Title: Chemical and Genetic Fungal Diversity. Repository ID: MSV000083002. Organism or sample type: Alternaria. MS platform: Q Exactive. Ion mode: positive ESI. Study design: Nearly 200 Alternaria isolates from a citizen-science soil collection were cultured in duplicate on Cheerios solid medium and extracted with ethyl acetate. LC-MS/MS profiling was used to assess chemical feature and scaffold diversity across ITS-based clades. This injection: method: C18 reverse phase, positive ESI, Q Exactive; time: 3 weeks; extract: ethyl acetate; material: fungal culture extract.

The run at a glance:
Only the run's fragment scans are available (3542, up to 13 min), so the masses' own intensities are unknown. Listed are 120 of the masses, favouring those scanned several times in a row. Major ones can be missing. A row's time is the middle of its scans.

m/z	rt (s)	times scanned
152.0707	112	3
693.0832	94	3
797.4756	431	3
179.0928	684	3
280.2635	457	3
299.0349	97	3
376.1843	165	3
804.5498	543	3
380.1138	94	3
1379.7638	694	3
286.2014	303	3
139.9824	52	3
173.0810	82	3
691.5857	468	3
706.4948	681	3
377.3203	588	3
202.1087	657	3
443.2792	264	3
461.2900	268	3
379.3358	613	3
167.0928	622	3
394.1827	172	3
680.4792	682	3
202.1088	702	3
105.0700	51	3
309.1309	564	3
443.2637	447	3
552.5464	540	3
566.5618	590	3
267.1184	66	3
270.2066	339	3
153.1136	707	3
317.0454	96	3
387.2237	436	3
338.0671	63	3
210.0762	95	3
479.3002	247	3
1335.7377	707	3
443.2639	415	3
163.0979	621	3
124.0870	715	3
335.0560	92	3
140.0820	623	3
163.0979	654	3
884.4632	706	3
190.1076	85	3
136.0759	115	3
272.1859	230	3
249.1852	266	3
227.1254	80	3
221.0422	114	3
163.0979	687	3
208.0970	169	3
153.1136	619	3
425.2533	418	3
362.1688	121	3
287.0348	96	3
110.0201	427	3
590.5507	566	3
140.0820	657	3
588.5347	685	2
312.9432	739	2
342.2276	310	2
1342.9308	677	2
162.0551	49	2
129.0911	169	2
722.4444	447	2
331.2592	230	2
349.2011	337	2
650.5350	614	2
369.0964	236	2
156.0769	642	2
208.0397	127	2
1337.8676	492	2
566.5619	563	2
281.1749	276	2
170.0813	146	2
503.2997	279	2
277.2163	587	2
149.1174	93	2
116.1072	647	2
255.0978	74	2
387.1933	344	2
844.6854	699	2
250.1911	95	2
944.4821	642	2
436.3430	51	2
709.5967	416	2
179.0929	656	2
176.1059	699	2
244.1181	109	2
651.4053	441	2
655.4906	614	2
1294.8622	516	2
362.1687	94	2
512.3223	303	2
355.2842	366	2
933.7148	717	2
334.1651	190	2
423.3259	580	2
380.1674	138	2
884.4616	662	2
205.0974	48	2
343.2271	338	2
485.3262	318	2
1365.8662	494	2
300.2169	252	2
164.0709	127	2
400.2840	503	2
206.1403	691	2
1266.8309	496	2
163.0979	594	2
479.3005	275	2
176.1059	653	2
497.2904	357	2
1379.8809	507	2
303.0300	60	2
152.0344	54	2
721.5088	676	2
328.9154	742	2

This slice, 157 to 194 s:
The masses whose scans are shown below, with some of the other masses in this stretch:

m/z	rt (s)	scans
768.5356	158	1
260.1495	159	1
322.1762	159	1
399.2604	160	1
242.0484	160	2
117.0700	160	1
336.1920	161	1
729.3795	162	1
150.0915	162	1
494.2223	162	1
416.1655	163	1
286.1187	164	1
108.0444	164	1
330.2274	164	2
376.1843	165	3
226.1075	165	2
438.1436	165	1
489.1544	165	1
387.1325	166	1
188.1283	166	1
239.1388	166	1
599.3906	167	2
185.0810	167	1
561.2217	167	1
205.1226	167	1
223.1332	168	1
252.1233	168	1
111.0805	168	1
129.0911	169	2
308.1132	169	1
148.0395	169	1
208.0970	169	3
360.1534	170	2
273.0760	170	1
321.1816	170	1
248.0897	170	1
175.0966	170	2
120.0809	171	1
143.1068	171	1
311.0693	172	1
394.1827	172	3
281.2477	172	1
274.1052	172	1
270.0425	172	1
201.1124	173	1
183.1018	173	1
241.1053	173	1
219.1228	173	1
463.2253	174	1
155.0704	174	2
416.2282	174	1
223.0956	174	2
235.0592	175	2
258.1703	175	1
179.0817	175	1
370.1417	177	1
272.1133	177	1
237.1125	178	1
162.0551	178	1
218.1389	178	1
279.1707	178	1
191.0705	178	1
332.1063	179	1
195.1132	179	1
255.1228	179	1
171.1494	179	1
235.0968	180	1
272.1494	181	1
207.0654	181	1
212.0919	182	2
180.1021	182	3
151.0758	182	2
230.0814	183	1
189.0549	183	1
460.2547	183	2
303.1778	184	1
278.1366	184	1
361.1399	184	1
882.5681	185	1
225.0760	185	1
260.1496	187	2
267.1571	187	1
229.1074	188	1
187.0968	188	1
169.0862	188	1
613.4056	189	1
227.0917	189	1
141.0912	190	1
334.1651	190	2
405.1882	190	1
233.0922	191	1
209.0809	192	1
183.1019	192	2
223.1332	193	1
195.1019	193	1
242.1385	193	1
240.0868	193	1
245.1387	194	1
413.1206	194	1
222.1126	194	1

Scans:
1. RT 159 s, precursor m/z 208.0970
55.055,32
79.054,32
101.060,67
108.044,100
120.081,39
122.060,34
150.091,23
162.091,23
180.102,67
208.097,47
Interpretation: Composition C11H14NO3+; not identified further.
Peak formulas, by exact mass: m/z 55.055 C4H7+; m/z 79.054 C6H7+; m/z 101.060 C5H9O2+; m/z 108.044 C6H6NO+; m/z 120.081 C8H10N+ loss of C3H4O3; m/z 122.060 C7H8NO+ loss of C4H6O2; m/z 150.091 C9H12NO+ loss of C2H2O2; m/z 162.091 C10H12NO+ loss of CH2O2; m/z 180.102 C10H14NO2+ loss of CO; m/z 208.097 C11H14NO3+ precursor

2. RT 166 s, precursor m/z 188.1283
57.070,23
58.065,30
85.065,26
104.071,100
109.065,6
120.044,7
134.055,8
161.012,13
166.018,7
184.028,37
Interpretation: C9H18NO3+; most likely C9H17NO3 as [M+H]+. No structure assigned. Likely class: Carboxylic acids and derivatives.
Peak formulas, by exact mass: m/z 57.070 C4H9+; m/z 58.065 C3H8N+; m/z 85.065 C5H9O+; m/z 104.071 C4H10NO2+ loss of C5H8O; m/z 109.065 C7H9O+

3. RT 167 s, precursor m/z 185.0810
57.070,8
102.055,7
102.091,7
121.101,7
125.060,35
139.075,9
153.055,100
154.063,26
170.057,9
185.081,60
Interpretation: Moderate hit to 3,4,5-Trimethoxyphenol, COc1cc(O)cc(OC)c1OC; C9H12O4 as [M+H]+. The formula is firmer than the structure. Class: Phenols.
Peak formulas, by exact mass: m/z 125.060 C7H9O2+ loss of C2H4O2; m/z 153.055 C8H9O3+ loss of CH4O; m/z 154.063 C8H10O3+•; m/z 185.081 C9H13O4+ precursor

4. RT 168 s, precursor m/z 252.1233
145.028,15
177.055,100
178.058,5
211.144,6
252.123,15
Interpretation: Composition C13H18NO4+; not identified further. Likely class: Cinnamic acids and derivatives.
Peak formulas, by exact mass: m/z 177.055 C10H9O3+ loss of C3H9NO; m/z 252.123 C13H18NO4+ precursor

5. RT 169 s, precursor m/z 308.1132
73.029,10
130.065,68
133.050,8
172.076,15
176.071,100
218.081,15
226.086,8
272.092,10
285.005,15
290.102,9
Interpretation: C15H18NO6+; most likely C15H17NO6 as [M+H]+. No structure assigned.
Peak formulas, by exact mass: m/z 73.029 C3H5O2+; m/z 130.065 C9H8N+; m/z 133.050 C5H9O4+; m/z 172.076 C11H10NO+; m/z 176.071 C10H10NO2+; m/z 218.081 C12H12NO3+ loss of C3H6O3; m/z 226.086 C14H12NO2+; m/z 272.092 C15H14NO4+ loss of 2 H2O; m/z 290.102 C15H16NO5+ loss of H2O

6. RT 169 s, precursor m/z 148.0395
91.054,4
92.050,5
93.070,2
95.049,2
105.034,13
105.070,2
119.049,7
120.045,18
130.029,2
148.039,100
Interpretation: Composition C8H6NO2+; not identified further.
Structure candidates for C8H5NO2 [M+H]+, most likely first: Isatin, O=C1C(O)=Nc2ccccc21: 0.22; Phthalimide, O=C1N=C(O)c2ccccc21: 0.09; something else: 0.69
Peak formulas, by exact mass: m/z 92.050 C6H6N+ loss of C2O2; m/z 105.034 C7H5O+ loss of HNCO; m/z 120.045 C7H6NO+ loss of CO; m/z 148.039 C8H6NO2+ precursor

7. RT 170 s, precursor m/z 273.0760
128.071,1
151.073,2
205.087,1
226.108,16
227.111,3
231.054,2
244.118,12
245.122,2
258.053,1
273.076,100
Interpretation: Ion formula probably C15H13O5+. A better scan would help confirm this.

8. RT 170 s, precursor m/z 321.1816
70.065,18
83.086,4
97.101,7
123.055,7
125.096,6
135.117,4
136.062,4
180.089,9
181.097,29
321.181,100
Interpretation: Ion formula probably C17H25N2O4+. The call may need more than this one scan.
Peak formulas, by exact mass: m/z 70.065 C4H8N+; m/z 83.086 C6H11+; m/z 97.101 C7H13+; m/z 123.055 C6H7N2O+; m/z 125.096 C8H13O+; m/z 135.117 C10H15+; m/z 180.089 C9H12N2O2+•; m/z 181.097 C9H13N2O2+; m/z 321.181 C17H25N2O4+ precursor

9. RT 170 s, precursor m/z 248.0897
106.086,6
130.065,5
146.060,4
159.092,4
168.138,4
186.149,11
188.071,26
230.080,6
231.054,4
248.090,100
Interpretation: C11H15NNaO4+; most likely C11H15NO4 as [M+Na]+. No structure assigned.
Peak formulas, by exact mass: m/z 106.086 C4H12NO2+; m/z 130.065 C9H8N+; m/z 146.060 C9H8NO+; m/z 188.071 C11H10NO2+; m/z 230.080 C11H13NNaO3+ loss of H2O; m/z 248.090 C11H15NNaO4+ precursor

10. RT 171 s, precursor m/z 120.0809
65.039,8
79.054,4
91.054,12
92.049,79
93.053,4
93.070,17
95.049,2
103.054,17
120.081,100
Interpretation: Composition C8H10N+; not identified further.
Peak formulas, by exact mass: m/z 65.039 C5H5+ loss of C3H5N; m/z 79.054 C6H7+ loss of C2H3N; m/z 91.054 C7H7+ loss of CH3N; m/z 92.049 C6H6N+ loss of C2H4; m/z 93.070 C7H9+ loss of HCN; m/z 103.054 C8H7+ loss of NH3; m/z 120.081 C8H10N+ precursor

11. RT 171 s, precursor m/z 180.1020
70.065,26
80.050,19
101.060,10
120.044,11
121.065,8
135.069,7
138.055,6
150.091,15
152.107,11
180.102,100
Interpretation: Composition C10H14NO2+; not identified further.
Peak formulas, by exact mass: m/z 70.065 C4H8N+; m/z 80.050 C5H6N+; m/z 101.060 C5H9O2+ loss of C5H5N; m/z 120.044 C7H6NO+ loss of C3H8O; m/z 121.065 C8H9O+ loss of C2H5NO; m/z 135.069 C8H9NO+•; m/z 138.055 C7H8NO2+ loss of C3H6; m/z 150.091 C9H12NO+ loss of CH2O; m/z 152.107 C9H14NO+ loss of CO; m/z 180.102 C10H14NO2+ precursor

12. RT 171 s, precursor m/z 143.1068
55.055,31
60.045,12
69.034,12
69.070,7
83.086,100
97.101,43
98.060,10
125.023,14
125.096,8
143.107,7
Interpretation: C8H15O2+; most likely C8H14O2 as [M+H]+. No structure assigned.
Structure candidates for C8H14O2 [M+H]+, most likely first: gamma-Octanolactone, CCCCC1CCC(=O)O1: 0.07; CCCC1CCCC(=O)O1: 0.06; 6-ethyl-4-methyloxan-2-one, CCC1CC(C)CC(=O)O1: 0.04; 5-butan-2-yloxolan-2-one, CCC(C)C1CCC(=O)O1: 0.03; something else: 0.80
Peak formulas, by exact mass: m/z 55.055 C4H7+ loss of C4H8O2; m/z 69.034 C4H5O+ loss of C4H10O; m/z 69.070 C5H9+ loss of C3H6O2; m/z 83.086 C6H11+ loss of C2H4O2; m/z 97.101 C7H13+ loss of CH2O2; m/z 125.096 C8H13O+ loss of H2O; m/z 143.107 C8H15O2+ precursor

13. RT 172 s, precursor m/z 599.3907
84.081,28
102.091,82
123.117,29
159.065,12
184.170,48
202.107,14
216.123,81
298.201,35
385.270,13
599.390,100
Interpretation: Candidate ion formulas, none certain: C31H55N2O9+, score 0.60. Under C31H55N2O9+: fragments: 385.270 C20H37N2O5+, 298.201 C16H28NO4+, 216.123 C10H18NO4+, 202.107 C9H16NO4+, 184.170 C11H22NO+, 159.065 C7H11O4+, 102.091 C5H12NO+, 84.081 C5H10N+. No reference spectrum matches.

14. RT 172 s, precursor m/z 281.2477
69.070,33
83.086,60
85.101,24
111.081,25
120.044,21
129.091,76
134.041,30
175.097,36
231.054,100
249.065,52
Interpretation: Composition C18H33O2+; not identified further.

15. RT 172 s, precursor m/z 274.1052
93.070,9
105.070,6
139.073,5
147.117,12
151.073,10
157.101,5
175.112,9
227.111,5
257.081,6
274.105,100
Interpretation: C13H17NNaO4+; most likely C13H17NO4 as [M+Na]+. No structure assigned.
Peak formulas, by exact mass: m/z 93.070 C7H9+; m/z 105.070 C8H9+; m/z 139.073 C6H12NaO2+; m/z 147.117 C11H15+; m/z 151.073 C7H12NaO2+; m/z 157.101 C12H13+; m/z 175.112 C12H15O+ loss of CH2NNaO3; m/z 274.105 C13H17NNaO4+ precursor

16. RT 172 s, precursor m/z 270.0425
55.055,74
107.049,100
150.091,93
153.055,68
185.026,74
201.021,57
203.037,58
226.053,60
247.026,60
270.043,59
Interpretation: Precursor loses CO2 to 226.053. By mass alone: 153.055 C8H9O3+, 150.091 C9H12NO+, 107.049 C7H7O+, 55.055 C4H7+. Candidate ion formulas, none certain: C11H12NO5S+, score 0.20. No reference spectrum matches.

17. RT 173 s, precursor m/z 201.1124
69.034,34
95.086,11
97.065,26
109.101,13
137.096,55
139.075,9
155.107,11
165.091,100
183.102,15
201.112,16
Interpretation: Composition C10H17O4+; not identified further.
Peak formulas, by exact mass: m/z 69.034 C4H5O+; m/z 95.086 C7H11+; m/z 97.065 C6H9O+; m/z 109.101 C8H13+ loss of C2H4O4; m/z 137.096 C9H13O+ loss of CH2O2 + H2O; m/z 139.075 C8H11O2+ loss of C2H6O2; m/z 155.107 C9H15O2+ loss of CH2O2; m/z 165.091 C10H13O2+ loss of 2 H2O; m/z 183.102 C10H15O3+ loss of H2O; m/z 201.112 C10H17O4+ precursor

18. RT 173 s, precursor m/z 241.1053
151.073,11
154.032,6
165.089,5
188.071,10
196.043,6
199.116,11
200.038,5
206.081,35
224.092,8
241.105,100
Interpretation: Ion formula probably C10H18NaO5+. This ion alone may not settle the call.

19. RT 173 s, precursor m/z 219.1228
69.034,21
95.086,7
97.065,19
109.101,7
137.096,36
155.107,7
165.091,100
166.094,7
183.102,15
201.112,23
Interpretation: Tentatively Hydroxysebacic acid, O=C(O)CCCCCCC(O)CC(=O)O or a related isomer (C10H18O5, [M+H]+).
Peak formulas, by exact mass: m/z 69.034 C4H5O+; m/z 95.086 C7H11+; m/z 97.065 C6H9O+; m/z 109.101 C8H13+; m/z 137.096 C9H13O+; m/z 155.107 C9H15O2+ loss of CH2O2 + H2O; m/z 165.091 C10H13O2+ loss of 3 H2O; m/z 183.102 C10H15O3+ loss of 2 H2O; m/z 201.112 C10H17O4+ loss of H2O

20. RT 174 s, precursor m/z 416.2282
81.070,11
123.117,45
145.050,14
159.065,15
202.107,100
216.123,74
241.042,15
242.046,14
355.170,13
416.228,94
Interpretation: C20H34NO8+; most likely C20H33NO8 as [M+H]+. No structure assigned.
Peak formulas, by exact mass: m/z 81.070 C6H9+; m/z 145.050 C6H9O4+; m/z 159.065 C7H11O4+; m/z 202.107 C9H16NO4+; m/z 216.123 C10H18NO4+; m/z 416.228 C20H34NO8+ precursor

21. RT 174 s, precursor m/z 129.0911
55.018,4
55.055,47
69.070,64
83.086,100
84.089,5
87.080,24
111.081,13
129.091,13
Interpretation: Composition C7H13O2+; not identified further.
Peak formulas, by exact mass: m/z 55.018 C3H3O+ loss of C4H10O; m/z 55.055 C4H7+ loss of C3H6O2; m/z 69.070 C5H9+ loss of C2H4O2; m/z 83.086 C6H11+ loss of CH2O2; m/z 87.080 C5H11O+ loss of C2H2O; m/z 111.081 C7H11O+ loss of H2O; m/z 129.091 C7H13O2+ precursor

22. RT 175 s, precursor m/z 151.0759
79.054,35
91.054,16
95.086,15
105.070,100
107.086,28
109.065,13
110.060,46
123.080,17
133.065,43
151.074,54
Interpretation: Composition C9H11O2+; not identified further.
Peak formulas, by exact mass: m/z 79.054 C6H7+ loss of C3H4O2; m/z 91.054 C7H7+ loss of C2H4O2; m/z 95.086 C7H11+ loss of C2O2; m/z 105.070 C8H9+ loss of CH2O2; m/z 107.086 C8H11+ loss of CO2; m/z 109.065 C7H9O+ loss of C2H2O; m/z 123.080 C8H11O+ loss of CO; m/z 133.065 C9H9O+ loss of H2O; m/z 151.074 C9H11O2+ precursor

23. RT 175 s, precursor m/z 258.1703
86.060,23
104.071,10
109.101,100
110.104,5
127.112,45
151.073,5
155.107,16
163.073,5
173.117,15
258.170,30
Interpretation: Ion formula probably C13H24NO4+.
Peak formulas, by exact mass: m/z 109.101 C8H13+; m/z 127.112 C8H15O+; m/z 155.107 C9H15O2+; m/z 173.117 C9H17O3+ loss of C4H7NO; m/z 258.170 C13H24NO4+ precursor

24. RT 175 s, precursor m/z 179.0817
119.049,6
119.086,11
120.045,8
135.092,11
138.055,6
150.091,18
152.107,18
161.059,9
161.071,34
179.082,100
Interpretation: Composition C9H11N2O2+; not identified further.
Peak formulas, by exact mass: m/z 119.049 C8H7O+ loss of CH4N2O; m/z 120.045 C7H6NO+ loss of C2H5NO; m/z 135.092 C8H11N2+ loss of CO2; m/z 138.055 C7H8NO2+ loss of C2H3N; m/z 161.071 C9H9N2O+ loss of H2O; m/z 179.082 C9H11N2O2+ precursor

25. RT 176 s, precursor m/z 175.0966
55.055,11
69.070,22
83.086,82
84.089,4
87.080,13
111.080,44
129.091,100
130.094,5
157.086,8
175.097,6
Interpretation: Composition C8H15O4+; not identified further.
Peak formulas, by exact mass: m/z 55.055 C4H7+; m/z 69.070 C5H9+; m/z 83.086 C6H11+ loss of C2H4O4; m/z 87.080 C5H11O+ loss of C3H4O3; m/z 111.080 C7H11O+ loss of CH2O2 + H2O; m/z 129.091 C7H13O2+ loss of CH2O2; m/z 157.086 C8H13O3+ loss of H2O; m/z 175.097 C8H15O4+ precursor

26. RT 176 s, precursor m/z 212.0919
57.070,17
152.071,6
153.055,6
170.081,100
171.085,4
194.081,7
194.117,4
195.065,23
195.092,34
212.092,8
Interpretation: Composition C10H14NO4+; not identified further.
Peak formulas, by exact mass: m/z 57.070 C4H9+; m/z 152.071 C8H10NO2+ loss of C2H4O2; m/z 153.055 C8H9O3+ loss of C2H5NO; m/z 170.081 C8H12NO3+ loss of C2H2O; m/z 194.081 C10H12NO3+ loss of H2O; m/z 195.065 C10H11O4+ loss of NH3; m/z 212.092 C10H14NO4+ precursor

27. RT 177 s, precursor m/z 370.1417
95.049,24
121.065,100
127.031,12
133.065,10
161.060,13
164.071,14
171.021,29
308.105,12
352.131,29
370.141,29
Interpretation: Ion formula probably C18H25ClNO5+.
Peak formulas, by exact mass: m/z 95.049 C6H7O+; m/z 121.065 C8H9O+; m/z 127.031 C7H8Cl+; m/z 133.065 C9H9O+; m/z 161.060 C10H9O2+; m/z 164.071 C9H10NO2+; m/z 171.021 C8H8ClO2+; m/z 308.105 C16H19ClNO3+ loss of C2H6O2; m/z 352.131 C18H23ClNO4+ loss of H2O; m/z 370.141 C18H25ClNO5+ precursor

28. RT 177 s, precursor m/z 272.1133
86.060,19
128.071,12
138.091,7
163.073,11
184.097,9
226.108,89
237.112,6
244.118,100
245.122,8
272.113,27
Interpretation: Ion formula probably C12H18NO6+. A better scan would help confirm this.
Peak formulas, by exact mass: m/z 86.060 C4H8NO+; m/z 128.071 C6H10NO2+; m/z 138.091 C8H12NO+; m/z 184.097 C9H14NO3+ loss of C3H4O3; m/z 226.108 C11H16NO4+ loss of CH2O2; m/z 244.118 C11H18NO5+ loss of CO; m/z 272.113 C12H18NO6+ precursor

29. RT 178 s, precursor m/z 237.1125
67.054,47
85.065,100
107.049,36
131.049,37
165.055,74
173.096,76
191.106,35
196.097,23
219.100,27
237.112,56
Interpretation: C13H17O4+; most likely C13H16O4 as [M+H]+. No structure assigned.
Structure candidates for C13H16O4 [M+H]+, most likely first: 2-[4-[(E)-4-hydroxy-3-methylbut-2-enoxy]phenyl]acetic acid, CC(=CCOc1ccc(CC(=O)O)cc1)CO: 0.14; {4-[(2-Hydroxy-3-methyl-3-buten-1-yl)oxy]phenyl}acetic acid, C=C(C)C(O)COc1ccc(CC(=O)O)cc1: 0.07; something else: 0.79
Peak formulas, by exact mass: m/z 67.054 C5H7+; m/z 85.065 C5H9O+; m/z 107.049 C7H7O+; m/z 131.049 C9H7O+; m/z 165.055 C9H9O3+ loss of C4H8O; m/z 173.096 C12H13O+ loss of CH2O2 + H2O; m/z 191.106 C12H15O2+ loss of CH2O2; m/z 237.112 C13H17O4+ precursor

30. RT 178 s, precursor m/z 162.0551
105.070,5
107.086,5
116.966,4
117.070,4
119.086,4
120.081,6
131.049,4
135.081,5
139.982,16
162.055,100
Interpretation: Ion formula probably C9H8NO2+. A better scan would help confirm this.

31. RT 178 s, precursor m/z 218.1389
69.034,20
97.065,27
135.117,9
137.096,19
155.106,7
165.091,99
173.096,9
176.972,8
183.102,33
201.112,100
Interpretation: Composition C10H20NO4+; not identified further.
Peak formulas, by exact mass: m/z 69.034 C4H5O+; m/z 97.065 C6H9O+; m/z 137.096 C9H13O+; m/z 155.106 C9H15O2+ loss of CH5NO2; m/z 165.091 C10H13O2+ loss of 2 H2O + NH3; m/z 183.102 C10H15O3+ loss of H2O + NH3; m/z 201.112 C10H17O4+ loss of NH3

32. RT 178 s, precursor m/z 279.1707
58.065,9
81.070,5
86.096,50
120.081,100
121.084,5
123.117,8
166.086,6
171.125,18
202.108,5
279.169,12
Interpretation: C15H23N2O3+; most likely C15H22N2O3 as [M+H]+. No structure assigned. Likely class: Carboxylic acids and derivatives.
Peak formulas, by exact mass: m/z 58.065 C3H8N+; m/z 81.070 C6H9+; m/z 86.096 C5H12N+; m/z 120.081 C8H10N+; m/z 166.086 C9H12NO2+; m/z 279.169 C15H23N2O3+ precursor

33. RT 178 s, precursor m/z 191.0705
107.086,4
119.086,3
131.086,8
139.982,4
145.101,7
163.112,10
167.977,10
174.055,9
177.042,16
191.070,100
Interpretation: Composition C11H11O3+; not identified further. A better scan would help confirm this.

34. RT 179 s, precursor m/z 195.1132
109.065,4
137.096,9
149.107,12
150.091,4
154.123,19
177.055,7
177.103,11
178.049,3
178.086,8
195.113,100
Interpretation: Ion formula probably C10H15N2O2+.
Peak formulas, by exact mass: m/z 109.065 C7H9O+ loss of C3H6N2O; m/z 137.096 C9H13O+ loss of CH2N2O; m/z 149.107 C9H13N2+ loss of CH2O2; m/z 150.091 C9H12NO+ loss of CH3NO; m/z 177.103 C10H13N2O+ loss of H2O; m/z 178.086 C10H12NO2+ loss of NH3; m/z 195.113 C10H15N2O2+ precursor

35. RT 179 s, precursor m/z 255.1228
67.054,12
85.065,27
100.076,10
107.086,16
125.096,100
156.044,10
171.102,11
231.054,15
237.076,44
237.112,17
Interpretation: Ion formula probably C13H19O5+.
Peak formulas, by exact mass: m/z 67.054 C5H7+; m/z 85.065 C5H9O+; m/z 107.086 C8H11+; m/z 125.096 C8H13O+; m/z 171.102 C9H15O3+ loss of C4H4O2; m/z 237.112 C13H17O4+ loss of H2O

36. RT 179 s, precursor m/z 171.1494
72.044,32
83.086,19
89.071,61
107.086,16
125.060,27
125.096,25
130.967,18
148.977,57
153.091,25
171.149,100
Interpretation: Tentatively 3-Cyclohexyl-1,1-dimethylurea, CN(C)C(=O)NC1CCCCC1 or a related isomer (C9H18N2O, [M+H]+).
Structure candidates for C9H18N2O [M+H]+, most likely first: 3-Cyclohexyl-1,1-dimethylurea, CN(C)C(=O)NC1CCCCC1: 0.47; something else: 0.53
Peak formulas, by exact mass: m/z 72.044 C3H6NO+ loss of C6H13N; m/z 83.086 C6H11+ loss of C3H8N2O; m/z 89.071 C3H9N2O+ loss of C6H10; m/z 107.086 C8H11+; m/z 125.096 C8H13O+ loss of CH6N2; m/z 171.149 C9H19N2O+ precursor

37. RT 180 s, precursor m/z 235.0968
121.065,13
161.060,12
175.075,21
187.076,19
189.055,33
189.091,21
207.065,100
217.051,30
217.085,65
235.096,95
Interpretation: Composition C13H15O4+; not identified further.
Peak formulas, by exact mass: m/z 121.065 C8H9O+; m/z 161.060 C10H9O2+ loss of C3H6O2; m/z 175.075 C11H11O2+ loss of C2H4O2; m/z 187.076 C12H11O2+ loss of CH4O2; m/z 189.055 C11H9O3+ loss of C2H6O; m/z 189.091 C12H13O2+ loss of CH2O2; m/z 207.065 C11H11O4+ loss of C2H4; m/z 217.085 C13H13O3+ loss of H2O; m/z 235.096 C13H15O4+ precursor

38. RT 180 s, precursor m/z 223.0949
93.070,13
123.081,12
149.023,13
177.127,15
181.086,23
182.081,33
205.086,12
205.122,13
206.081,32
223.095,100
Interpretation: Ion formula probably C10H16NaO4+. A better scan would help confirm this.

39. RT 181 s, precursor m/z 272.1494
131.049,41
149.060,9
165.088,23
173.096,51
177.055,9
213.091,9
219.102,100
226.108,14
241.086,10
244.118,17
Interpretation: C13H22NO5+; most likely C13H18O5 as [M+NH4]+. No structure assigned.
Structure candidates for C13H18O5 [M+NH4]+, most likely first: Stachyline E, CC(C)(O)C(O)COc1ccc(CC(=O)O)cc1: 0.19; something else: 0.81
Peak formulas, by exact mass: m/z 131.049 C9H7O+; m/z 149.060 C9H9O2+; m/z 173.096 C12H13O+; m/z 177.055 C10H9O3+; m/z 219.102 C13H15O3+ loss of 2 H2O + NH3; m/z 226.108 C11H16NO4+ loss of C2H6O; m/z 244.118 C11H18NO5+ loss of C2H4

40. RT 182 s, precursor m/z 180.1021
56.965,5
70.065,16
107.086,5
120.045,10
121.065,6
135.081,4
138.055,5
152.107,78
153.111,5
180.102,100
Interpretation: C10H14NO2+; most likely C10H13NO2 as [M+H]+. No structure assigned.
Structure candidates for C10H13NO2 [M+H]+, most likely first: fusaric acid, CCCCc1ccc(C(=O)O)nc1: 0.24; something else: 0.76
Peak formulas, by exact mass: m/z 70.065 C4H8N+; m/z 107.086 C8H11+ loss of C2H3NO2; m/z 120.045 C7H6NO+ loss of C3H8O; m/z 121.065 C8H9O+ loss of C2H5NO; m/z 135.081 C9H11O+ loss of CH3NO; m/z 138.055 C7H8NO2+ loss of C3H6; m/z 152.107 C9H14NO+ loss of CO; m/z 180.102 C10H14NO2+ precursor

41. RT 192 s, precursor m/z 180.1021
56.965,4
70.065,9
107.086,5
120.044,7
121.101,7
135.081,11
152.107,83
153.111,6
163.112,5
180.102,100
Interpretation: C10H14NO2+; most likely C10H13NO2 as [M+H]+. No structure assigned.
Structure candidates for C10H13NO2 [M+H]+, most likely first: fusaric acid, CCCCc1ccc(C(=O)O)nc1: 0.48; something else: 0.52
Peak formulas, by exact mass: m/z 70.065 C4H8N+; m/z 107.086 C8H11+ loss of C2H3NO2; m/z 120.044 C7H6NO+ loss of C3H8O; m/z 135.081 C9H11O+ loss of CH3NO; m/z 152.107 C9H14NO+ loss of CO; m/z 180.102 C10H14NO2+ precursor

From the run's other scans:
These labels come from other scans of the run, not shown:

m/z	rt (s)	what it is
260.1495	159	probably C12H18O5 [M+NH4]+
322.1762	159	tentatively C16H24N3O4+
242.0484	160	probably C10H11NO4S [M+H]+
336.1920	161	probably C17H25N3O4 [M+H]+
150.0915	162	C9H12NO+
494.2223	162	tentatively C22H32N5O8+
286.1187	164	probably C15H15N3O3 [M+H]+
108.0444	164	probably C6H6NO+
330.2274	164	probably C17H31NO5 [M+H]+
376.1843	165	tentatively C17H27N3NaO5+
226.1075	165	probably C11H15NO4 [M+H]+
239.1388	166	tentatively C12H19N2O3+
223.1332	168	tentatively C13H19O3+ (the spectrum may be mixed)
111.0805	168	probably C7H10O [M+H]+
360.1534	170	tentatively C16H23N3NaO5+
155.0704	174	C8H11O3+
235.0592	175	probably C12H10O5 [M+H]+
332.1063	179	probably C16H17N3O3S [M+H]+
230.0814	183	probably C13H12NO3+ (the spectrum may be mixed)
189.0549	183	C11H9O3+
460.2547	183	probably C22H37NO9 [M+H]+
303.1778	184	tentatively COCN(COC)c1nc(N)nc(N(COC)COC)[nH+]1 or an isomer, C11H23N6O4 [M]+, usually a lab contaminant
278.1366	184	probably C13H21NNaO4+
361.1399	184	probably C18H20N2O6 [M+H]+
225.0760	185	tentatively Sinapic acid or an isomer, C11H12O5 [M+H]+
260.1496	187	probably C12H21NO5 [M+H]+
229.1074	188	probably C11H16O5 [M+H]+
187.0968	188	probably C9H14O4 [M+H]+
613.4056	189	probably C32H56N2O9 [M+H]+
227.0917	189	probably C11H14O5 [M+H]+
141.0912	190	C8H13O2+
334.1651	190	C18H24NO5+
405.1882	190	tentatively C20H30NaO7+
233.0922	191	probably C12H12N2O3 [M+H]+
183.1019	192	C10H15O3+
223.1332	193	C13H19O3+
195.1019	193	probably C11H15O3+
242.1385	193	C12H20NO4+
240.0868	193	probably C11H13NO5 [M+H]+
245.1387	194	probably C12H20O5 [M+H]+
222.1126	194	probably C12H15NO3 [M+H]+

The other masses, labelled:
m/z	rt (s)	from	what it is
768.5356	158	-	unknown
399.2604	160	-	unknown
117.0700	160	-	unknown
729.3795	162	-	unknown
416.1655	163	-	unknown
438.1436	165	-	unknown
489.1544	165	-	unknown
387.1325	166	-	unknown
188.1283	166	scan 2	probably C9H17NO3 [M+H]+
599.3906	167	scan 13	unknown
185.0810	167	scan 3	tentatively 3,4,5-Trimethoxyphenol or an isomer, C9H12O4 [M+H]+
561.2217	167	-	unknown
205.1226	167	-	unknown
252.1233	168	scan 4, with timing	probably [M+H]+ of the molecule that gives 274.1052 (C13H17NO4)
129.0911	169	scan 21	C7H13O2+
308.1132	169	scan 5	probably C15H17NO6 [M+H]+
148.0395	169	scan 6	C8H6NO2+
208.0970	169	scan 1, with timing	probably [M+H-H2O]+ of the molecule that gives 226.1075 (C11H15NO4)
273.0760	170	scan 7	tentatively C15H13O5+
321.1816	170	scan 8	tentatively C17H25N2O4+
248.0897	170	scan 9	probably C11H15NO4 [M+Na]+
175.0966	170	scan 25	C8H15O4+
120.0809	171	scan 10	C8H10N+
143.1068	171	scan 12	probably C8H14O2 [M+H]+
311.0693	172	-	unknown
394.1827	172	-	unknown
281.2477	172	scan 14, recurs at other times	probably C18H33O2+ (perhaps background, or a peak's tail)
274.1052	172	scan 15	probably C13H17NO4 [M+Na]+
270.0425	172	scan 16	unknown
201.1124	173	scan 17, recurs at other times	C10H17O4+ (perhaps background, or a peak's tail)
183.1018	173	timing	probably [M+H-2H2O]+ of the molecule that gives 219.1228 (tentatively Hydroxysebacic acid or an isomer)
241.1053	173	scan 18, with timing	probably [M+Na]+ of the molecule that gives 219.1228 (tentatively Hydroxysebacic acid or an isomer)
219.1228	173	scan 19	tentatively Hydroxysebacic acid or an isomer, C10H18O5 [M+H]+
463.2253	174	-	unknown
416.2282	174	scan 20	probably C20H33NO8 [M+H]+
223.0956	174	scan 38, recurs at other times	tentatively C10H16NaO4+ (perhaps background, or a peak's tail)
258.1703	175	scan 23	tentatively C13H24NO4+
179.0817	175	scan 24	C9H11N2O2+
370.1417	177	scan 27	tentatively C18H25ClNO5+
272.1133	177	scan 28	tentatively C12H18NO6+
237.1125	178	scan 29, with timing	probably [M+H-H2O]+ of the molecule that gives 272.1494 (C13H18O5)
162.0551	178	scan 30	tentatively C9H8NO2+
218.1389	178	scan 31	C10H20NO4+
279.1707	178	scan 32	probably C15H22N2O3 [M+H]+
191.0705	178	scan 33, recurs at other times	probably C11H11O3+ (perhaps background, or a peak's tail)
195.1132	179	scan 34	tentatively C10H15N2O2+
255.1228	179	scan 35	tentatively C13H19O5+
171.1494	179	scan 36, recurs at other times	tentatively 3-Cyclohexyl-1,1-dimethylurea or an isomer, C9H18N2O [M+H]+ (perhaps background, or a peak's tail)
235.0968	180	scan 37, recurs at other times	C13H15O4+ (perhaps background, or a peak's tail)
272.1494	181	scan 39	probably C13H18O5 [M+NH4]+
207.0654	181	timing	probably [M+H-H2O]+ of the molecule that gives 225.0760 (tentatively Sinapic acid or an isomer)
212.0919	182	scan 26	C10H14NO4+
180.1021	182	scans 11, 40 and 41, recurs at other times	probably C10H13NO2 [M+H]+ (perhaps background, or a peak's tail)
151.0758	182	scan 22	C9H11O2+
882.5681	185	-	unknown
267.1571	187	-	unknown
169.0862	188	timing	probably [M+H-H2O]+ of the molecule that gives 187.0968 (C9H14O4)
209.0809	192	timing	probably [M+H-H2O]+ of the molecule that gives 227.0917 (C11H14O5)
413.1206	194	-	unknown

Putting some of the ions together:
- At 165 s, 2 masses probably come from one molecule, C11H15NO4: 226.1075 [M+H]+ and 208.0970 [M+H-H2O]+.
- At 172 s, 2 masses probably come from one molecule, C13H17NO4: 274.1052 [M+Na]+ and 252.1233 [M+H]+.
- At 173 s, 3 masses probably come from one molecule, tentatively Hydroxysebacic acid or an isomer (C10H18O5): 219.1228 [M+H]+, 241.1053 [M+Na]+ and 183.1018 [M+H-2H2O]+.
- At 181 s, 2 masses probably come from one molecule, C13H18O5: 272.1494 [M+NH4]+ and 237.1125 [M+H-H2O]+.
- At 185 s, 2 masses probably come from one molecule, tentatively Sinapic acid or an isomer (C11H12O5): 225.0760 [M+H]+ and 207.0654 [M+H-H2O]+.
- At 188 s, 2 masses probably come from one molecule, C9H14O4: 187.0968 [M+H]+ and 169.0862 [M+H-H2O]+.
- At 189 s, 2 masses probably come from one molecule, C11H14O5: 227.0917 [M+H]+ and 209.0809 [M+H-H2O]+.